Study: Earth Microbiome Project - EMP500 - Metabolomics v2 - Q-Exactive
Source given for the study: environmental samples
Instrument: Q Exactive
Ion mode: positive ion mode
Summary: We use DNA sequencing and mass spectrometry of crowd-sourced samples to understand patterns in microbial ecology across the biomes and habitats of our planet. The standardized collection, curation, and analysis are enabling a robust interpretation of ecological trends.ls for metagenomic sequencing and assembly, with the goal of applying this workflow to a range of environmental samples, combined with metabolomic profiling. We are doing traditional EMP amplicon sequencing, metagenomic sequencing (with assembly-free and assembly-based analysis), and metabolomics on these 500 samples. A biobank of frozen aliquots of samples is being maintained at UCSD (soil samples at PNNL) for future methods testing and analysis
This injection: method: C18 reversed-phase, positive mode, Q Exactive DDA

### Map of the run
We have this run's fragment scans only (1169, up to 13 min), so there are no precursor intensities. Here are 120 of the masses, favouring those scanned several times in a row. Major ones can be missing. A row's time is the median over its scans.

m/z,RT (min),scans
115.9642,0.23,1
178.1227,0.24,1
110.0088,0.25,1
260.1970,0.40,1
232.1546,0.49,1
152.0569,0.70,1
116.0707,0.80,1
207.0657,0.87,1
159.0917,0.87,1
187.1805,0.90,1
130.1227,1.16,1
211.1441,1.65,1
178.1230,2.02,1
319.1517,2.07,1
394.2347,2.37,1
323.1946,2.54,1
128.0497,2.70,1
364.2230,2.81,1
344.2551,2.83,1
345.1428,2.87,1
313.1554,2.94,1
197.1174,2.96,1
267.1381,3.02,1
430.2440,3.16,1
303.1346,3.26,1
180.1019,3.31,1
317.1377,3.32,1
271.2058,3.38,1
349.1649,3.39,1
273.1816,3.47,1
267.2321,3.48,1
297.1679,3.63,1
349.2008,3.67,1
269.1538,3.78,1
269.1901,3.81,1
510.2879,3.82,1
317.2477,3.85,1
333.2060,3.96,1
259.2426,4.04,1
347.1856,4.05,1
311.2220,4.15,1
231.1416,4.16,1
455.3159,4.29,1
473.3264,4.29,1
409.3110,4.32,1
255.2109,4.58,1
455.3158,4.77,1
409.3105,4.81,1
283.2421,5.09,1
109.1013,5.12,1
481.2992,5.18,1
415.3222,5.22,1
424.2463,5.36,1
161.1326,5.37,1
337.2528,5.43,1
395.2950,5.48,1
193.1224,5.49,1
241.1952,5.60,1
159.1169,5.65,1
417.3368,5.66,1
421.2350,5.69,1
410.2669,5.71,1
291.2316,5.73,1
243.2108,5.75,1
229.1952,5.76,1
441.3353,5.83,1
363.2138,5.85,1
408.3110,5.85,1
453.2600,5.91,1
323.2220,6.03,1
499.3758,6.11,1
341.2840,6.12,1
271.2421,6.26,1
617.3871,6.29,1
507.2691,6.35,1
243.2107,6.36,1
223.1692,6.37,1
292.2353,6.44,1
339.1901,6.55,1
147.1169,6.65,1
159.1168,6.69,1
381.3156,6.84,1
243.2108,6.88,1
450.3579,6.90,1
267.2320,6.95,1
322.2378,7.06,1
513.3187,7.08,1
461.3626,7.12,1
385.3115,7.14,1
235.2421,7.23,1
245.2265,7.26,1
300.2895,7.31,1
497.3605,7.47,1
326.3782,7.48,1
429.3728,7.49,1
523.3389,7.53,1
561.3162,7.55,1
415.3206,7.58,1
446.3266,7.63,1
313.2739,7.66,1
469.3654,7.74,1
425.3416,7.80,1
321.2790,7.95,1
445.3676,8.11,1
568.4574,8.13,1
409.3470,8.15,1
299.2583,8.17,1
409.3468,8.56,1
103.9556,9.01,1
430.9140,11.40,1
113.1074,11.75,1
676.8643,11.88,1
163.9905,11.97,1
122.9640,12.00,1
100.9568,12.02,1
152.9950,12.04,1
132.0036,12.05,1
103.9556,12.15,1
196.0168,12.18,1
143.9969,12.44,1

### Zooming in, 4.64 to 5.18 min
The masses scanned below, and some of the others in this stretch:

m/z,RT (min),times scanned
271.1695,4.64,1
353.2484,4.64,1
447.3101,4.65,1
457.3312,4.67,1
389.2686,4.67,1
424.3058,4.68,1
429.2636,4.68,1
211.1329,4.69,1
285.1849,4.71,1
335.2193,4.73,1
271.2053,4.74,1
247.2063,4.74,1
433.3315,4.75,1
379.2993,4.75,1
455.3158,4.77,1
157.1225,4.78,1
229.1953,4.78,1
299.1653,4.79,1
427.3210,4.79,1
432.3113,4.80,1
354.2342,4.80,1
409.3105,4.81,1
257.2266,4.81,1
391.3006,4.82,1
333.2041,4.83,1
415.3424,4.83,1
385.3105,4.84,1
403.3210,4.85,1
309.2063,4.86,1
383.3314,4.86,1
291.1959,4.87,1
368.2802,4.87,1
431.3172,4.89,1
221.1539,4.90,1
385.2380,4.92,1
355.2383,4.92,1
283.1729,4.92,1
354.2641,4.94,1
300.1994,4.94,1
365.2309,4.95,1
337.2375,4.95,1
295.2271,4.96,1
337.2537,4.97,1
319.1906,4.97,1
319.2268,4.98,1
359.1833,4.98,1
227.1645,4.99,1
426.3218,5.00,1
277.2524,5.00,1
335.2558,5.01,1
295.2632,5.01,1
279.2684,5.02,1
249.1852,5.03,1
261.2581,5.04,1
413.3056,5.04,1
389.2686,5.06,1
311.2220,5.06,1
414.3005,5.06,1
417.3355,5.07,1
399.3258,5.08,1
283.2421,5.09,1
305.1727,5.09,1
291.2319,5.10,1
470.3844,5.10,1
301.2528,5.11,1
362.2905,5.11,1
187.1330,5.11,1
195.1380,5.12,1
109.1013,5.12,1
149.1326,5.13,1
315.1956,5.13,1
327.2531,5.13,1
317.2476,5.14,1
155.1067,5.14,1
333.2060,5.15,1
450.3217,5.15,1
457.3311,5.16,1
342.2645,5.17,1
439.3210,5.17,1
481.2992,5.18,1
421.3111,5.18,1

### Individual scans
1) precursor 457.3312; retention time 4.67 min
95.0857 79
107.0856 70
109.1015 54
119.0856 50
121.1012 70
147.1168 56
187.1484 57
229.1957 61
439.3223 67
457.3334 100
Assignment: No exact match. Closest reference: Maslinic acid, CC1(C)CCC2(C(=O)O)CCC3(C)C(=CCC4C5(C)CC(O)C(O)C(C)(C)C5CCC43C)C2C1 ([M+H-H2O]+ 455.3520), shifted by +1.9793 (+O -CH2). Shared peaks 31, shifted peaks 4. That gives C29H45O4+. Treat the relationship as a lead only.
Peak formulas, by exact mass: 457.3334 C29H45O4+ (precursor); 439.3223 C29H43O3+; 229.1957 C17H25+; 187.1484 C14H19+; 147.1168 C11H15+; 119.0856 C9H11+; 109.1015 C8H13+; 107.0856 C8H11+; 95.0857 C7H11+

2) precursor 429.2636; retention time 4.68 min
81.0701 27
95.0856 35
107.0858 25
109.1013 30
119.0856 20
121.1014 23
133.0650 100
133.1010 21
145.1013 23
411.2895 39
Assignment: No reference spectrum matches. Formula: undetermined. Fragments with one fitting formula: 145.1013 C11H13+, 119.0856 C9H11+, 109.1013 C8H13+, 107.0858 C8H11+, 95.0856 C7H11+, 81.0701 C6H9+.

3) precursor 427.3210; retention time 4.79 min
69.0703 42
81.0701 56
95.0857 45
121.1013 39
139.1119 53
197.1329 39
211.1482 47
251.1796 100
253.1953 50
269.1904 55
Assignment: The ion is C28H43O3+.
Peak formulas, by exact mass: 269.1904 C19H25O+; 253.1953 C19H25+; 251.1796 C19H23+; 211.1482 C16H19+; 197.1329 C15H17+; 139.1119 C9H15O+; 95.0857 C7H11+; 81.0701 C6H9+; 69.0703 C5H9+

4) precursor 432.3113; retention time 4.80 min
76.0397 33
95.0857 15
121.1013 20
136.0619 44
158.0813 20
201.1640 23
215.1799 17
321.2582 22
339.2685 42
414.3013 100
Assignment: Glycoursodeoxycholic acid, CC(CCC(=O)NCC(=O)O)C1CCC2C3C(O)CC4CC(O)CCC4(C)C3CCC12C or a close isomer (C26H43NO5, [M+H-H2O]+).
Ranked candidates: Glycoursodeoxycholic acid, CC(CCC(=O)NCC(=O)O)C1CCC2C3C(O)CC4CC(O)CCC4(C)C3CCC12C as [M+H-H2O]+ (0.36); CC(CCC(=O)NCC(=O)O)C1CCC2C3CC=C4CC(O)CCC4(C)C3CCC12C as [M+H]+ (0.09); glycodeoxycholic acid, CC(CCC(=O)NCC(=O)O)C1CCC2C3CCC4CC(O)CCC4(C)C3CC(O)C12C as [M+H-H2O]+ (0.08); Glycohyodeoxycholic acid, CC(CCC(=O)NCC(=O)O)C1CCC2C3CC(O)C4CC(O)CCC4(C)C3CCC12C as [M+H-H2O]+ (0.05); not listed (0.42)
Peak formulas, by exact mass: 414.3013 C26H40NO3+; 339.2685 C24H35O+; 321.2582 C24H33+; 215.1799 C16H23+; 201.1640 C15H21+; 158.0813 C7H12NO3+; 95.0857 C7H11+; 76.0397 C2H6NO2+

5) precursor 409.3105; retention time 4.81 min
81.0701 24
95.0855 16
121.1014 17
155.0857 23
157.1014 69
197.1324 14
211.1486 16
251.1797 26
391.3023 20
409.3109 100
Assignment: The ion is C28H41O2+.
Peak formulas, by exact mass: 409.3109 C28H41O2+ (precursor); 251.1797 C19H23+; 211.1486 C16H19+; 197.1324 C15H17+; 157.1014 C12H13+; 155.0857 C12H11+; 95.0855 C7H11+; 81.0701 C6H9+

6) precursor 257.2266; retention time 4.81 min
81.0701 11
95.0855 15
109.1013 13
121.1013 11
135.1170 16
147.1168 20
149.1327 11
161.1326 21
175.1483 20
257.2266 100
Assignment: The ion is C19H29+.
Ranked candidates: Androstane-3,17-diol, CC12CCC3C(CCC4CC(O)CCC43C)C1CCC2O as [M+H-2H2O]+ (0.12); CC12CCCC1C1CC=C3CC(O)CCC3(C)C1CC2 as [M+H-H2O]+ (0.09); CC12CCCC=C1CCC1C2CCC2(C)C(O)CCC12 as [M+H-H2O]+ (0.09); not listed (0.70)
Peak formulas, by exact mass: 257.2266 C19H29+ (precursor); 175.1483 C13H19+; 161.1326 C12H17+; 149.1327 C11H17+; 147.1168 C11H15+; 109.1013 C8H13+; 95.0855 C7H11+; 81.0701 C6H9+

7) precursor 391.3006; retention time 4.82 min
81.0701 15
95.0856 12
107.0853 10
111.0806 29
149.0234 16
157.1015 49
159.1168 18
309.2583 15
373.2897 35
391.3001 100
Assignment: Tentative composition C28H39O+. Another ion of the same compound would help confirm this.
Peak formulas, by exact mass: 391.3001 C28H39O+ (precursor); 373.2897 C28H37+; 309.2583 C23H33+; 159.1168 C12H15+; 157.1015 C12H13+; 111.0806 C7H11O+; 107.0853 C8H11+; 95.0856 C7H11+; 81.0701 C6H9+

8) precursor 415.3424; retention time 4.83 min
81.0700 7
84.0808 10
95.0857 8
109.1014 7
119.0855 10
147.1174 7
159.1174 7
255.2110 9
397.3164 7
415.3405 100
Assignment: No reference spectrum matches. Formula: undetermined. Fragments with one fitting formula: 119.0855 C9H11+, 109.1014 C8H13+, 95.0857 C7H11+, 84.0808 C5H10N+, 81.0700 C6H9+. Possible markers: 84.0808 (lysine or pipecolate immonium).

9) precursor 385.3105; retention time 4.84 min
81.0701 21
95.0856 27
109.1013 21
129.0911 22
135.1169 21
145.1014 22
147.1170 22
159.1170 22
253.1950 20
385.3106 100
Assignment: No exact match. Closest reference: 24-oxocholesterol (LMST01010133), CC(C)C(=O)CCC(C)C1CCC2C3CC=C4CC(O)CCC4(C)C3CCC12C ([M+H-H2O]+ 383.3308), shifted by +1.9793 (+O -CH2). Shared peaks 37, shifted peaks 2. Ion formula C26H41O2+. The scaffold is a hypothesis.
Peak formulas, by exact mass: 385.3106 C26H41O2+ (precursor); 253.1950 C19H25+; 159.1170 C12H15+; 147.1170 C11H15+; 145.1014 C11H13+; 129.0911 C7H13O2+; 109.1013 C8H13+; 95.0856 C7H11+; 81.0701 C6H9+

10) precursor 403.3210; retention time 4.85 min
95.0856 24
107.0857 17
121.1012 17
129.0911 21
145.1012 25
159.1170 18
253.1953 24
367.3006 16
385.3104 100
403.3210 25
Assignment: The ion is C26H43O3+.
Peak formulas, by exact mass: 403.3210 C26H43O3+ (precursor); 385.3104 C26H41O2+; 367.3006 C26H39O+; 159.1170 C12H15+; 145.1012 C11H13+; 129.0911 C7H13O2+; 107.0857 C8H11+; 95.0856 C7H11+

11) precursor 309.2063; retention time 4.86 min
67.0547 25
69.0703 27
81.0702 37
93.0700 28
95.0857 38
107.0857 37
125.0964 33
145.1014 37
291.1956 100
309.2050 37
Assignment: A weak lead: FA 18:4;O2, C18H28O4, [M+H]+.
Peak formulas, by exact mass: 309.2050 C18H29O4+ (precursor); 291.1956 C18H27O3+; 145.1014 C11H13+; 125.0964 C8H13O+; 107.0857 C8H11+; 95.0857 C7H11+; 93.0700 C7H9+; 81.0702 C6H9+; 69.0703 C5H9+; 67.0547 C5H7+

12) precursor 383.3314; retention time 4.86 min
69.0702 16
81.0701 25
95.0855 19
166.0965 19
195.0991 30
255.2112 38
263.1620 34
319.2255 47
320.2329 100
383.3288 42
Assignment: The ion is C27H43O+. This scan alone may not settle the call.

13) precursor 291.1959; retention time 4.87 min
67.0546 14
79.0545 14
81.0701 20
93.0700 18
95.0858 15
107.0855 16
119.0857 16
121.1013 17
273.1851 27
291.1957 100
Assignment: Appears at about the same time as scan 11, and the two masses fit one molecule, C18H28O4, as [M+H]+ there and [M+H-H2O]+ here. So this ion is probably C18H27O3+.
Peak formulas, by exact mass: 291.1957 C18H27O3+ (precursor); 273.1851 C18H25O2+; 119.0857 C9H11+; 107.0855 C8H11+; 95.0858 C7H11+; 93.0700 C7H9+; 81.0701 C6H9+; 79.0545 C6H7+; 67.0546 C5H7+

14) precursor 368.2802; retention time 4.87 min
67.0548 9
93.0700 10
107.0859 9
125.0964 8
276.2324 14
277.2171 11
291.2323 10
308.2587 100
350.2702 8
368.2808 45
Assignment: The ion is C21H38NO4+.
Peak formulas, by exact mass: 368.2808 C21H38NO4+ (precursor); 350.2702 C21H36NO3+; 308.2587 C19H34NO2+; 291.2323 C19H31O2+; 277.2171 C18H29O2+; 276.2324 C18H30NO+; 125.0964 C8H13O+; 107.0859 C8H11+; 93.0700 C7H9+; 67.0548 C5H7+

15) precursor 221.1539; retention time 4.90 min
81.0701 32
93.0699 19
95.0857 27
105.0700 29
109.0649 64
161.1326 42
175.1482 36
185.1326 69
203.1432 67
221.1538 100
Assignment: The ion is C14H21O2+.
Peak formulas, by exact mass: 221.1538 C14H21O2+ (precursor); 203.1432 C14H19O+; 185.1326 C14H17+; 175.1482 C13H19+; 161.1326 C12H17+; 109.0649 C7H9O+; 105.0700 C8H9+; 95.0857 C7H11+; 93.0699 C7H9+; 81.0701 C6H9+

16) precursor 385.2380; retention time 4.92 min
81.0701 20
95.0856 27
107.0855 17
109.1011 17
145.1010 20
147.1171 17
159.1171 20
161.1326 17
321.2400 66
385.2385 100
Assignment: Tentative composition C24H33O4+.
Peak formulas, by exact mass: 385.2385 C24H33O4+ (precursor); 161.1326 C12H17+; 159.1171 C12H15+; 147.1171 C11H15+; 145.1010 C11H13+; 109.1011 C8H13+; 107.0855 C8H11+; 95.0856 C7H11+; 81.0701 C6H9+

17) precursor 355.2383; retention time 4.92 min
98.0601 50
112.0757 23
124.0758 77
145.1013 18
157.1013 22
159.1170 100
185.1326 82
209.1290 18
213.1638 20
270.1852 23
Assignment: Tentative composition C22H31N2O2+. This scan alone may not settle the call.
Peak formulas, by exact mass: 270.1852 C18H24NO+; 213.1638 C16H21+; 209.1290 C11H17N2O2+; 185.1326 C14H17+; 159.1170 C12H15+; 157.1013 C12H13+; 145.1013 C11H13+; 124.0758 C7H10NO+; 112.0757 C6H10NO+; 98.0601 C5H8NO+

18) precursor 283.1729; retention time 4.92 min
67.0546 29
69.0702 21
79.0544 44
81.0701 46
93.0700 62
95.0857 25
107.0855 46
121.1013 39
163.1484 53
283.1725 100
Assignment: The ion is C16H27O2S+. Another ion of the same compound would help confirm this.
Peak formulas, by exact mass: 283.1725 C16H27O2S+ (precursor); 163.1484 C12H19+; 107.0855 C8H11+; 95.0857 C7H11+; 93.0700 C7H9+; 81.0701 C6H9+; 79.0544 C6H7+; 69.0702 C5H9+; 67.0546 C5H7+

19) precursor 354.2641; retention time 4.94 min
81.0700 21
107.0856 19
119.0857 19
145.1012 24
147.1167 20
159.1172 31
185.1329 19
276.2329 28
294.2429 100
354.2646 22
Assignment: The ion is C20H36NO4+.
Peak formulas, by exact mass: 354.2646 C20H36NO4+ (precursor); 294.2429 C18H32NO2+; 276.2329 C18H30NO+; 185.1329 C14H17+; 159.1172 C12H15+; 147.1167 C11H15+; 145.1012 C11H13+; 119.0857 C9H11+; 107.0856 C8H11+; 81.0700 C6H9+

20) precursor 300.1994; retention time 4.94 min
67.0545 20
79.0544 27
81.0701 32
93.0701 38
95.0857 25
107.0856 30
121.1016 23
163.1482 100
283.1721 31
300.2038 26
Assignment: The ion is C16H30NO2S+.
Peak formulas, by exact mass: 283.1721 C16H27O2S+; 163.1482 C12H19+; 107.0856 C8H11+; 95.0857 C7H11+; 93.0701 C7H9+; 81.0701 C6H9+; 79.0544 C6H7+; 67.0545 C5H7+

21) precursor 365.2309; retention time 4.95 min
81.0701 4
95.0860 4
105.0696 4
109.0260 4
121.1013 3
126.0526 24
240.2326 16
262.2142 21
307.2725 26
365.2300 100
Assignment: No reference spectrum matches. Formula: undetermined. Fragments with one fitting formula: 105.0696 C8H9+, 95.0860 C7H11+, 81.0701 C6H9+.

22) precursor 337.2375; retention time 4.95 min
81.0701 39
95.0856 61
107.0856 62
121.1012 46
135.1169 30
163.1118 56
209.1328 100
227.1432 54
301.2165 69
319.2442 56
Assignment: Tentative composition C20H33O4+.
Peak formulas, by exact mass: 301.2165 C20H29O2+; 163.1118 C11H15O+; 107.0856 C8H11+; 95.0856 C7H11+; 81.0701 C6H9+

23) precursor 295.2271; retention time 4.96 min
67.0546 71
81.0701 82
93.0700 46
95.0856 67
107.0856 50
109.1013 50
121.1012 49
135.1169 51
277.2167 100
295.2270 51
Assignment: The ion is C18H31O3+.
Peak formulas, by exact mass: 295.2270 C18H31O3+ (precursor); 277.2167 C18H29O2+; 109.1013 C8H13+; 107.0856 C8H11+; 95.0856 C7H11+; 93.0700 C7H9+; 81.0701 C6H9+; 67.0546 C5H7+

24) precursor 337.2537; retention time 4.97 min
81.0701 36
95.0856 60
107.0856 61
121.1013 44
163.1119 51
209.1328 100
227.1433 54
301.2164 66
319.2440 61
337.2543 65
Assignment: Tentative composition C24H33O+. This scan alone may not settle the call.
Peak formulas, by exact mass: 337.2543 C24H33O+ (precursor); 227.1433 C16H19O+; 209.1328 C16H17+; 163.1119 C11H15O+; 107.0856 C8H11+; 95.0856 C7H11+; 81.0701 C6H9+

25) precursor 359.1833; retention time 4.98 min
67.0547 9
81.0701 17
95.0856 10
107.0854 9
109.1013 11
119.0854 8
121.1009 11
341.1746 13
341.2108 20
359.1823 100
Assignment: Likely formula C19H28O5 ([M+Na]+, ion C19H28NaO5+).
Peak formulas, by exact mass: 359.1823 C19H28NaO5+ (precursor); 119.0854 C9H11+; 109.1013 C8H13+; 107.0854 C8H11+; 95.0856 C7H11+; 81.0701 C6H9+; 67.0547 C5H7+

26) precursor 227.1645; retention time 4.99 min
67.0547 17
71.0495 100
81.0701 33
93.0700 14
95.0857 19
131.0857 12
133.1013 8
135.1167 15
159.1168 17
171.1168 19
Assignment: A weak lead: FA 12:2;O methyl ester, C13H22O3, [M+H]+.
Peak formulas, by exact mass: 159.1168 C12H15+; 131.0857 C10H11+; 95.0857 C7H11+; 93.0700 C7H9+; 81.0701 C6H9+; 71.0495 C4H7O+; 67.0547 C5H7+

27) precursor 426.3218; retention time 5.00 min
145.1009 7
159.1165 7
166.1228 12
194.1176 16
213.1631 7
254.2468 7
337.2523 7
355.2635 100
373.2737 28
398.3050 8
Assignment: The ion is C24H44NO5+.
Peak formulas, by exact mass: 373.2737 C24H37O3+; 355.2635 C24H35O2+; 337.2523 C24H33O+; 213.1631 C16H21+; 194.1176 C11H16NO2+; 166.1228 C10H16NO+; 159.1165 C12H15+; 145.1009 C11H13+

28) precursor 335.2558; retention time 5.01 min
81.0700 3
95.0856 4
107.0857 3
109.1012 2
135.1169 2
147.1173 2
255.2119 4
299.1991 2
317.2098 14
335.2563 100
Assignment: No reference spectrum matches. Formula: undetermined. Fragments with one fitting formula: 109.1012 C8H13+, 107.0857 C8H11+, 95.0856 C7H11+, 81.0700 C6H9+.

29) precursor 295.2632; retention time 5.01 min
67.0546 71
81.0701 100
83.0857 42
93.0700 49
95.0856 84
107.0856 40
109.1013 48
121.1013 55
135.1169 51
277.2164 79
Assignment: A weak lead: FA 18:1;O methyl ester, C19H36O3, [M+H-H2O]+.
Peak formulas, by exact mass: 109.1013 C8H13+; 107.0856 C8H11+; 95.0856 C7H11+; 93.0700 C7H9+; 83.0857 C6H11+; 81.0701 C6H9+; 67.0546 C5H7+

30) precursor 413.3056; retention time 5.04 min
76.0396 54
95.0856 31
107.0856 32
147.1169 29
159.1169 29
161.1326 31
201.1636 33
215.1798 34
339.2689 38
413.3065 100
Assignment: Tentative composition C27H41O3+.
Ranked candidates for C27H44O5 [M+H-2H2O]+: CC(CCC(=O)OCC(O)CO)C1CCC2C3CC=C4CC(O)CCC4(C)C3CCC12C (in silico) (0.10); COC(=O)COC(=O)CCC(C)C1CCC2C3CCC4CC(O)CCC4(C)C3CCC12C (0.04); not listed (0.86)
Peak formulas, by exact mass: 413.3065 C27H41O3+ (precursor); 339.2689 C24H35O+; 215.1798 C16H23+; 201.1636 C15H21+; 161.1326 C12H17+; 159.1169 C12H15+; 147.1169 C11H15+; 107.0856 C8H11+; 95.0856 C7H11+

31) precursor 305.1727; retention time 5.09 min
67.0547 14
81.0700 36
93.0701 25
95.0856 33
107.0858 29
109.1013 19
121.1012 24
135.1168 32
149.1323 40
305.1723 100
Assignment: The ion is C16H26NaO4+. Another ion of the same compound would help confirm this.
Peak formulas, by exact mass: 305.1723 C16H26NaO4+ (precursor); 149.1323 C11H17+; 109.1013 C8H13+; 107.0858 C8H11+; 95.0856 C7H11+; 93.0701 C7H9+; 81.0700 C6H9+; 67.0547 C5H7+

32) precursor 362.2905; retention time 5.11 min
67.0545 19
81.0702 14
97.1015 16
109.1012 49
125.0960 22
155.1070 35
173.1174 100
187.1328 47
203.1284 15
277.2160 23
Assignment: Likely formula C19H36O5 ([M+NH4]+, ion C19H40NO5+).
Peak formulas, by exact mass: 277.2160 C18H29O2+; 203.1284 C10H19O4+; 187.1328 C10H19O3+; 173.1174 C9H17O3+; 155.1070 C9H15O2+; 125.0960 C8H13O+; 109.1012 C8H13+; 97.1015 C7H13+; 81.0702 C6H9+; 67.0545 C5H7+

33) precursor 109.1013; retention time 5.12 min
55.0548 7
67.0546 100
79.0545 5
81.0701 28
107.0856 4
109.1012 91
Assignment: The ion is C8H13+.
Peak formulas, by exact mass: 109.1012 C8H13+ (precursor); 81.0701 C6H9+; 79.0545 C6H7+; 67.0546 C5H7+; 55.0548 C4H7+

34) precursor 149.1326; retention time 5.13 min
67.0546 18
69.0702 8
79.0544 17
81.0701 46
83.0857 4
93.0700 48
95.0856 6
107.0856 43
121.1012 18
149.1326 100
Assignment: The ion is C11H17+.
Peak formulas, by exact mass: 149.1326 C11H17+ (precursor); 107.0856 C8H11+; 95.0856 C7H11+; 93.0700 C7H9+; 83.0857 C6H11+; 81.0701 C6H9+; 79.0544 C6H7+; 69.0702 C5H9+; 67.0546 C5H7+

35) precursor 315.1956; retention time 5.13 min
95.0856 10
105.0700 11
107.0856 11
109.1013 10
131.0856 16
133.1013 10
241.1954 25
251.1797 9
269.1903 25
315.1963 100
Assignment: The ion is C20H27O3+.
Peak formulas, by exact mass: 315.1963 C20H27O3+ (precursor); 269.1903 C19H25O+; 251.1797 C19H23+; 241.1954 C18H25+; 131.0856 C10H11+; 109.1013 C8H13+; 107.0856 C8H11+; 105.0700 C8H9+; 95.0856 C7H11+

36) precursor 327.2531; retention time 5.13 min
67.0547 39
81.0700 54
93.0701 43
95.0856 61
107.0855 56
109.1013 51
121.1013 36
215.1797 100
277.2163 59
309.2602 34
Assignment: Likely formula C19H34O4 ([M+H]+, ion C19H35O4+).
Peak formulas, by exact mass: 277.2163 C18H29O2+; 215.1797 C16H23+; 109.1013 C8H13+; 107.0855 C8H11+; 95.0856 C7H11+; 93.0701 C7H9+; 81.0700 C6H9+; 67.0547 C5H7+

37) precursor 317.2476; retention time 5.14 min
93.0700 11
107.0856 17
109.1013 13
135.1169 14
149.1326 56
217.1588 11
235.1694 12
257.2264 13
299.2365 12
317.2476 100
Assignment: The ion is C21H33O2+. Class: Steroids and steroid derivatives.
Ranked candidates for C21H32O2 [M+H]+: CC(=O)C1=CCC2C3CCC4CC(O)CCC4(C)C3CCC12C (0.23); CC(=O)C1CC(=O)C2C3CCC4CCCCC4(C)C3CCC12C (0.03); not listed (0.74)
Peak formulas, by exact mass: 317.2476 C21H33O2+ (precursor); 299.2365 C21H31O+; 257.2264 C19H29+; 235.1694 C15H23O2+; 217.1588 C15H21O+; 149.1326 C11H17+; 109.1013 C8H13+; 107.0856 C8H11+; 93.0700 C7H9+

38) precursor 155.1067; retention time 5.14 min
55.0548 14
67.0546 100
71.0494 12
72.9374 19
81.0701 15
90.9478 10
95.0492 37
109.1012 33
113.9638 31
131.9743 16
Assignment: Likely formula C9H14O2 ([M+H]+, ion C9H15O2+).
Peak formulas, by exact mass: 109.1012 C8H13+; 95.0492 C6H7O+; 81.0701 C6H9+; 71.0494 C4H7O+; 67.0546 C5H7+; 55.0548 C4H7+

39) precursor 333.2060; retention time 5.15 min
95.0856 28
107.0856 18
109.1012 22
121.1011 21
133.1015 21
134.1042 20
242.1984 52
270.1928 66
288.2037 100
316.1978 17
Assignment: Likely formula C20H28O4 ([M+H]+, ion C20H29O4+). Some main peaks are unassigned, so the spectrum may be mixed.

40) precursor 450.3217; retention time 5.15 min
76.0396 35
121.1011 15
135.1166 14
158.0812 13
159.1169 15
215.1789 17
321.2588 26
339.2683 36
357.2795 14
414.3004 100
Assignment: Glycoursodeoxycholic acid, C26H43NO5, [M+H]+, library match (level 2). SMILES CC(CCC(=O)NCC(=O)O)C1CCC2C3C(O)CC4CC(O)CCC4(C)C3CCC12C Could also be glycodeoxycholic acid (CC(CCC(=O)NCC(=O)O)C1CCC2C3CCC4CC(O)CCC4(C)C3CC(O)C12C).
Peak formulas, by exact mass: 414.3004 C26H40NO3+; 339.2683 C24H35O+; 321.2588 C24H33+; 215.1789 C16H23+; 159.1169 C12H15+; 158.0812 C7H12NO3+; 76.0396 C2H6NO2+

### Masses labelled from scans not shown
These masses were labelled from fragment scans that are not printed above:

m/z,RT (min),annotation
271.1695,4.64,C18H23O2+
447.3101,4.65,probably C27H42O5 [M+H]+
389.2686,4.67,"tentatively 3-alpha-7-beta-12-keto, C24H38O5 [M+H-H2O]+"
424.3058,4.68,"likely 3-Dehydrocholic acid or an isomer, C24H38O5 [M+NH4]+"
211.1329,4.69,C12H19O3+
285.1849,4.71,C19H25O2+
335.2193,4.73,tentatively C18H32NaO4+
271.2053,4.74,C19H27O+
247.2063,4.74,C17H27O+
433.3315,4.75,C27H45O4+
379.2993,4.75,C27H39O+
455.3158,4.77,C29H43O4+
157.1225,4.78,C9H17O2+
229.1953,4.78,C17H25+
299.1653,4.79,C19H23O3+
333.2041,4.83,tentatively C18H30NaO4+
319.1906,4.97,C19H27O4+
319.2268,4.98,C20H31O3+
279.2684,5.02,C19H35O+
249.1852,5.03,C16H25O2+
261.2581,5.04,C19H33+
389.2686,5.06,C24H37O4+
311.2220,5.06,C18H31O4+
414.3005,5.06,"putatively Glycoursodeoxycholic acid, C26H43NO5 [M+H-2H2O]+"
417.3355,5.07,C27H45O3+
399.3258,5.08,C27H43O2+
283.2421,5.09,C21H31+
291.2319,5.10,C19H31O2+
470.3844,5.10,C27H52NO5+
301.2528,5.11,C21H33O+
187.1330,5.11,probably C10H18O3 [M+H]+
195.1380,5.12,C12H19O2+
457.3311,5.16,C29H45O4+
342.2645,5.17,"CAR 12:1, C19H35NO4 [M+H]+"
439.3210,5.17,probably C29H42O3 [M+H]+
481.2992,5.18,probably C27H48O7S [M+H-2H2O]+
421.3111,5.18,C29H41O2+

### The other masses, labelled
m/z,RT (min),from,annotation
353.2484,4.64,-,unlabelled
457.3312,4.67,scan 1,C29H45O4+
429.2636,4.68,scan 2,unlabelled
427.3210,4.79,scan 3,C28H43O3+
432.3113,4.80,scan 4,"Glycoursodeoxycholic acid or an isomer, C26H43NO5 [M+H-H2O]+"
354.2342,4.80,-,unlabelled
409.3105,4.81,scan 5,C28H41O2+
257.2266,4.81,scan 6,C19H29+
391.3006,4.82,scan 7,tentatively C28H39O+
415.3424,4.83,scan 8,unlabelled
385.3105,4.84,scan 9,C26H41O2+
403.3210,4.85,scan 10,C26H43O3+
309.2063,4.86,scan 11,"tentatively FA 18:4;O2, C18H28O4 [M+H]+"
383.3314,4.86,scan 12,probably C27H43O+
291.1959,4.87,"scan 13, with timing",probably [M+H-H2O]+ of the molecule that gives 309.2063 (tentatively FA 18:4;O2)
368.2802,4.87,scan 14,C21H38NO4+
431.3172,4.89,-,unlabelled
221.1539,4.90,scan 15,C14H21O2+
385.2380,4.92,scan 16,tentatively C24H33O4+
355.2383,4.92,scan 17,tentatively C22H31N2O2+
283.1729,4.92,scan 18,probably C16H27O2S+
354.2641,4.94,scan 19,C20H36NO4+
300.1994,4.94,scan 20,C16H30NO2S+
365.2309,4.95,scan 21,unlabelled
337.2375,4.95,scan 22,tentatively C20H33O4+
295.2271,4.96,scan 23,C18H31O3+
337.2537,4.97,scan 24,tentatively C24H33O+
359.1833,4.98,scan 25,probably C19H28O5 [M+Na]+
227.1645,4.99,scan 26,"tentatively FA 12:2;O methyl ester, C13H22O3 [M+H]+"
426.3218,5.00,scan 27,C24H44NO5+
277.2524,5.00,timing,probably [M+H-2H2O]+ of the molecule that gives 295.2632 (tentatively FA 18:1;O methyl ester)
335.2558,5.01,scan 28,unlabelled
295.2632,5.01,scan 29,"tentatively FA 18:1;O methyl ester, C19H36O3 [M+H-H2O]+"
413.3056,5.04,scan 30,tentatively C27H41O3+
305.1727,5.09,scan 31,probably C16H26NaO4+
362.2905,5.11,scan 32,probably C19H36O5 [M+NH4]+
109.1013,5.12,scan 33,C8H13+
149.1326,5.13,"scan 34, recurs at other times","C11H17+ (perhaps background, or a peak's tail)"
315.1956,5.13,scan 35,C20H27O3+
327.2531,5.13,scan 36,probably C19H34O4 [M+H]+
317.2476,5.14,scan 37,C21H33O2+
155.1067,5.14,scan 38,probably C9H14O2 [M+H]+
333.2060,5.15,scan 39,probably C20H28O4 [M+H]+ (the spectrum may be mixed)
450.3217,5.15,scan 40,"putatively Glycoursodeoxycholic acid or an isomer, C26H43NO5 [M+H]+"

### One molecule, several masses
- At 4.86 min, 2 masses probably come from one molecule, tentatively FA 18:4;O2 (C18H28O4): 309.2063 [M+H]+ and 291.1959 [M+H-H2O]+.
- At 5.01 min, 2 masses probably come from one molecule, tentatively FA 18:1;O methyl ester (C19H36O3): 295.2632 [M+H-H2O]+ and 277.2524 [M+H-2H2O]+.